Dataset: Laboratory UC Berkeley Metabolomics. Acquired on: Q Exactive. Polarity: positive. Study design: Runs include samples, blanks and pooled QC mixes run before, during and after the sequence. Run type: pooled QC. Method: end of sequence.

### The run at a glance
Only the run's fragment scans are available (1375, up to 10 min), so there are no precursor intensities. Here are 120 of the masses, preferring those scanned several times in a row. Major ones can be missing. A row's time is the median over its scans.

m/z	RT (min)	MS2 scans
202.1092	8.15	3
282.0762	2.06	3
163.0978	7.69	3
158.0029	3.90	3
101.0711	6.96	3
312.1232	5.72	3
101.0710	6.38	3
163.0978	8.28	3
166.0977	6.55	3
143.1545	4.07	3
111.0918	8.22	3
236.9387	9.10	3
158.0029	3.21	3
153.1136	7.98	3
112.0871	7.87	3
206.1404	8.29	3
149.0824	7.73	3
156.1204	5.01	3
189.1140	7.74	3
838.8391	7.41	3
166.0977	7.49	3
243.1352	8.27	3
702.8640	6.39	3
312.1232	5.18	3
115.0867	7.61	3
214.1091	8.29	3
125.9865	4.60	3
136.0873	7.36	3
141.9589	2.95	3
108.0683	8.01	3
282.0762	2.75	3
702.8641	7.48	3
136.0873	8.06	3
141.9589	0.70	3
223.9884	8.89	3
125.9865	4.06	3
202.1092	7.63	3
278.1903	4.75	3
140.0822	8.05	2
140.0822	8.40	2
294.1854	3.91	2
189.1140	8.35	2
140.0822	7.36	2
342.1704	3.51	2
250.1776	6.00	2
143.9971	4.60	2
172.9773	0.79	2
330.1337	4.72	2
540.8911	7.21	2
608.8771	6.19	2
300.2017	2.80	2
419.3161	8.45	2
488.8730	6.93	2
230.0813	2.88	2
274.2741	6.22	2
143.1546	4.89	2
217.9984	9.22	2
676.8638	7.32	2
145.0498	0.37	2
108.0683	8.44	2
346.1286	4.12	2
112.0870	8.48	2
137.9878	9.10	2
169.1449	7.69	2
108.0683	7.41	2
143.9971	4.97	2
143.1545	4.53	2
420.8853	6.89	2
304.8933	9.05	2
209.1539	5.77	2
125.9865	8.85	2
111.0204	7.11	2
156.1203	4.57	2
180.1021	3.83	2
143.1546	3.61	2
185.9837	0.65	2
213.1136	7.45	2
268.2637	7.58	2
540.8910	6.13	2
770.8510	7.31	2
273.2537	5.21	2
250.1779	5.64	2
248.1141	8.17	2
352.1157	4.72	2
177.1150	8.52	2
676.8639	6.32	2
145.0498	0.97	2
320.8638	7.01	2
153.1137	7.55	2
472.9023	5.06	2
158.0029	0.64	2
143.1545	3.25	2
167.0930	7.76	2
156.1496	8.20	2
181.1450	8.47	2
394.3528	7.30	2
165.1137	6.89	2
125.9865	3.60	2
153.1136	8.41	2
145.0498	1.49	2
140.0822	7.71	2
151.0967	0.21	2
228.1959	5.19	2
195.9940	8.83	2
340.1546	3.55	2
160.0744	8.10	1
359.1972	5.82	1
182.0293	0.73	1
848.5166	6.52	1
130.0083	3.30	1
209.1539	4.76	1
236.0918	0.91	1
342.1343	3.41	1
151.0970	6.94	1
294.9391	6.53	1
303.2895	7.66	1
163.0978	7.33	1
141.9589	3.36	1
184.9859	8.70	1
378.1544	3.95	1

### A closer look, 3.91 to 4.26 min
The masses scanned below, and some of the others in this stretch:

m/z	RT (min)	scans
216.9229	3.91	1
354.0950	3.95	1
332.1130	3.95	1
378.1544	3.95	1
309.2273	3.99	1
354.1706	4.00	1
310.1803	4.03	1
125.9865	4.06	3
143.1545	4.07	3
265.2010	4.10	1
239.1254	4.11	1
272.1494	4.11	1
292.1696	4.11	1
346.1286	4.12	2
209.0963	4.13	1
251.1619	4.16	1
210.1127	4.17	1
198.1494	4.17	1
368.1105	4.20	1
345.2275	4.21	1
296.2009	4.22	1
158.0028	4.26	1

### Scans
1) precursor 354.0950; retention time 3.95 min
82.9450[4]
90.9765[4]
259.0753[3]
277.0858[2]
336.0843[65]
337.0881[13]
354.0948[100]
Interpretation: Ion C17H17NNaO6+, likely [M+Na]+ of C17H17NO6; structure open. This ion alone may not settle the call.
Fragment ions: m/z 336.0843 C17H15NNaO5+ (loss of H2O); m/z 354.0948 precursor

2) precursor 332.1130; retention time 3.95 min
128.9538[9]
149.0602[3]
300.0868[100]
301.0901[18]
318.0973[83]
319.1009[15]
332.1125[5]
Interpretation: Comes out with scan 1, and together they fit one molecule, C17H17NO6, as [M+Na]+ there and [M+H]+ here. So this ion is probably C17H18NO6+.
Fragment ions: m/z 300.0868 C16H14NO5+ (loss of CH4O); m/z 318.0973 C16H16NO6+ (loss of CH2); m/z 332.1125 precursor

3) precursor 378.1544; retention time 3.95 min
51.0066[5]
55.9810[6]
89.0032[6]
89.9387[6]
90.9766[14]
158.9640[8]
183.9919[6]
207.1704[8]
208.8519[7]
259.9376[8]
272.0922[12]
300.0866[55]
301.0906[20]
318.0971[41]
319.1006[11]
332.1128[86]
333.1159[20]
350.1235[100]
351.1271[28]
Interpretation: Precursor loses C2H4 to 350.1235, C2H6O to 332.1128.

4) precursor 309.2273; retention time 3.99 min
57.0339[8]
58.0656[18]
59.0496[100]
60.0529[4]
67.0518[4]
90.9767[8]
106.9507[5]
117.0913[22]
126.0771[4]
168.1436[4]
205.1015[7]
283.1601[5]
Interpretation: Ion C15H33O6+, likely [M+H]+ of C15H32O6; structure open. This scan alone may not settle the call.
Fragment ions: m/z 57.0339 C3H5O+; m/z 59.0496 C3H7O+; m/z 117.0913 C6H13O2+ (loss of C9H20O4)

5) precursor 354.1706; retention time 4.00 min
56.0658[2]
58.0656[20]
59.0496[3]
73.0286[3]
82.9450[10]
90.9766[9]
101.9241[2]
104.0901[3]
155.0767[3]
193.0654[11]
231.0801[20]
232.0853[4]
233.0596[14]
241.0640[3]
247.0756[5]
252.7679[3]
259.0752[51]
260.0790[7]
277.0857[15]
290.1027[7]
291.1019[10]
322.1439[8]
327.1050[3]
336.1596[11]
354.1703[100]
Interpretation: Ion formula C21H24NO4+; adduct and structure open.
Fragment ions: m/z 58.0656 C3H8N+; m/z 59.0496 C3H7O+; m/z 73.0286 C3H5O2+; m/z 193.0654 C14H9O+ (loss of C7H15NO3); m/z 259.0752 C18H11O2+; m/z 277.0857 C18H13O3+; m/z 291.1019 C19H15O3+; m/z 322.1439 C20H20NO3+ (loss of CH4O); m/z 336.1596 C21H22NO3+ (loss of H2O); m/z 354.1703 precursor

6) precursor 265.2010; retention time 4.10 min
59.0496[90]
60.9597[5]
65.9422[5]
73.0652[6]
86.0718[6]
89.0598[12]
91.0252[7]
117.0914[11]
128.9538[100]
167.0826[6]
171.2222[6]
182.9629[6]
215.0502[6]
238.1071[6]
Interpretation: Fragments with one fitting formula: 117.0914 C6H13O2+, 89.0598 C4H9O2+, 86.0718 C3H8N3+, 73.0652 C4H9O+, 59.0496 C3H7O+.

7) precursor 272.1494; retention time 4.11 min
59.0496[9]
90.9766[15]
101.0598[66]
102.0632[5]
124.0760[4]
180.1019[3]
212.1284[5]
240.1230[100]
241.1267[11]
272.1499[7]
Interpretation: Ion C13H22NO5+, likely [M+H]+ of C13H21NO5; structure open.
Candidates for C13H21NO5 [M+H]+, with the chance of each: 10% C=CC(=O)N(CCCC(=O)OC)CCCC(=O)OC; 90% other
Fragment ions: m/z 59.0496 C3H7O+; m/z 101.0598 C5H9O2+ (loss of C8H13NO3); m/z 124.0760 C7H10NO+ (loss of C6H12O4); m/z 212.1284 C11H18NO3+ (loss of C2H4O2); m/z 240.1230 C12H18NO4+ (loss of CH4O); m/z 272.1499 precursor

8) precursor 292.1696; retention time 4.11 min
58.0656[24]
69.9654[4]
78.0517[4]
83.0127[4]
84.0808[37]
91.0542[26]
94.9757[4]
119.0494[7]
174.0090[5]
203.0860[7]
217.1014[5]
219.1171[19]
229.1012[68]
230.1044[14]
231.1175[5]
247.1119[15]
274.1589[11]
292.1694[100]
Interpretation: Ion C20H22NO+, likely [M+H]+ of C20H21NO; structure open.
Candidates for C20H21NO [M+H]+, with the chance of each: 24% CN(C)CCC=C1c2ccccc2C2OC2c2ccccc21; 14% CN(C)CCC=C1c2ccccc2CC(=O)c2ccccc21 (in silico); 62% other
Fragment ions: m/z 58.0656 C3H8N+; m/z 84.0808 C5H10N+; m/z 91.0542 C7H7+; m/z 119.0494 C8H7O+ (loss of C12H15N); m/z 203.0860 C16H11+ (loss of C4H11NO); m/z 217.1014 C17H13+ (loss of C3H9NO); m/z 219.1171 C17H15+ (loss of C3H7NO); m/z 229.1012 C18H13+; m/z 231.1175 C18H15+ (loss of C2H7NO); m/z 247.1119 C18H15O+ (loss of C2H7N); m/z 274.1589 C20H20N+ (loss of H2O); m/z 292.1694 precursor

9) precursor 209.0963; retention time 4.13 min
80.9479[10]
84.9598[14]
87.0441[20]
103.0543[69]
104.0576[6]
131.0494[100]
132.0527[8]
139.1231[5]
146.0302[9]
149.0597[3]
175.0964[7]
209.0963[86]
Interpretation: Ion C15H13O+, likely [M+H]+ of C15H12O; structure open.
Candidates for C15H12O [M+H]+, with the chance of each: 14% Chalcone, O=C(C=Cc1ccccc1)c1ccccc1; 14% O=C1CC(c2ccccc2)c2ccccc21; 5% 3,3-diphenylprop-1-en-1-one, O=C=CC(c1ccccc1)c1ccccc1; 67% other
Fragment ions: m/z 103.0543 C8H7+ (loss of C7H6O); m/z 131.0494 C9H7O+ (loss of C6H6); m/z 209.0963 precursor

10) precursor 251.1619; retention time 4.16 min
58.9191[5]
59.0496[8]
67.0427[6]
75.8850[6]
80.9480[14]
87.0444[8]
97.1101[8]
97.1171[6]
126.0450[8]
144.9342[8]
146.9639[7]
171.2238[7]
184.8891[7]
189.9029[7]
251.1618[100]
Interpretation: Best ion formula, uncertain: C13H24NaO3+. This scan alone may not settle the call.

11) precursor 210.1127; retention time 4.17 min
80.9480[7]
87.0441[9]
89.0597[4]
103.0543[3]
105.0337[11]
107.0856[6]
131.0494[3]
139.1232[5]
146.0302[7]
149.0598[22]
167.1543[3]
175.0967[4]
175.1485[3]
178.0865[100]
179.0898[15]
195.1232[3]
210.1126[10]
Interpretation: Ion C11H16NO3+, likely [M+H]+ of C11H15NO3; structure open.
Fragment ions: m/z 87.0441 C4H7O2+ (loss of C7H9NO); m/z 105.0337 C7H5O+ (loss of C4H11NO2); m/z 107.0856 C8H11+ (loss of C3H5NO3); m/z 149.0598 C9H9O2+ (loss of C2H7NO); m/z 178.0865 C10H12NO2+ (loss of CH4O); m/z 210.1126 precursor

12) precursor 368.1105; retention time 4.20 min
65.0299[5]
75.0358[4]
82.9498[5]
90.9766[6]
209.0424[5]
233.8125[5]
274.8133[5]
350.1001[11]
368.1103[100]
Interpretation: Best ion formula, uncertain: C18H19NNaO6+.

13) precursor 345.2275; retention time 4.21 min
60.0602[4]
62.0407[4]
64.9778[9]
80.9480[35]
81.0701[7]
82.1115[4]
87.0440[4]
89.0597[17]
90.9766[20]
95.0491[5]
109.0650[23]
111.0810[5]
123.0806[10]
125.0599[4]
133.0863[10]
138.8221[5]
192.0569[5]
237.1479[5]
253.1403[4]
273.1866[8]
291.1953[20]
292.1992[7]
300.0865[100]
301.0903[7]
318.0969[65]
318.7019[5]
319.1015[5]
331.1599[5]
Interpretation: Ion formula C18H33O6+; adduct and structure open. This scan alone may not settle the call. Some main peaks are unassigned, so the spectrum may be mixed.

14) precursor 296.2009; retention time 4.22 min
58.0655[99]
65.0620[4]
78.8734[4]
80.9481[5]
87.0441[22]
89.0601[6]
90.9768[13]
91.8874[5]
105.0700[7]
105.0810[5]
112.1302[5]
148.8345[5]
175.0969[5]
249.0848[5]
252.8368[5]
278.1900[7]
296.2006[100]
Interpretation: Candidate ion formulas, none certain: C20H26NO+, score 0.90. The first would be C20H25NO as [M+H]+. Assuming C20H26NO+: assigned ions: 278.1900 C20H24N+, 105.0700 C8H9+, 58.0655 C3H8N+.

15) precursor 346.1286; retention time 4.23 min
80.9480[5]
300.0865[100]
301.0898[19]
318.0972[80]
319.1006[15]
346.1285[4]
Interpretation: Ion formula C18H20NO6+; adduct and structure open.
Fragment ions: m/z 300.0865 C16H14NO5+ (loss of C2H6O); m/z 318.0972 C16H16NO6+ (loss of C2H4); m/z 346.1285 precursor

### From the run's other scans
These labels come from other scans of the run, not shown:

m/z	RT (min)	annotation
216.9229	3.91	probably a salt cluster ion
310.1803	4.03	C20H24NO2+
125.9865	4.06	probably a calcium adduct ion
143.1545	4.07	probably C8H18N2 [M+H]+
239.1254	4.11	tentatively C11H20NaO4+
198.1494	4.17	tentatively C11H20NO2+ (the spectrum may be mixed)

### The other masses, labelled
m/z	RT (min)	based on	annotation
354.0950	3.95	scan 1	probably C17H17NO6 [M+Na]+
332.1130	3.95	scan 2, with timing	probably [M+H]+ of the molecule that gives 354.0950 (C17H17NO6)
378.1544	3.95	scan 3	unlabelled
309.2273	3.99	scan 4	probably C15H32O6 [M+H]+
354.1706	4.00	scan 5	C21H24NO4+
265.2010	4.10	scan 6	unlabelled
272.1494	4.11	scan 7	probably C13H21NO5 [M+H]+
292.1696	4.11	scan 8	probably C20H21NO [M+H]+
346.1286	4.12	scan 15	C18H20NO6+
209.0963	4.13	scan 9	probably C15H12O [M+H]+
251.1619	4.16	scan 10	tentatively C13H24NaO3+
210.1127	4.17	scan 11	probably C11H15NO3 [M+H]+
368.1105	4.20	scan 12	tentatively C18H19NNaO6+
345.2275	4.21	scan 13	probably C18H33O6+ (the spectrum may be mixed)
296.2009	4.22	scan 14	unlabelled
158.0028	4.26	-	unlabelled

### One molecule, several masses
- At 3.95 min, 2 masses probably come from one molecule, C17H17NO6: 354.0950 [M+Na]+ and 332.1130 [M+H]+.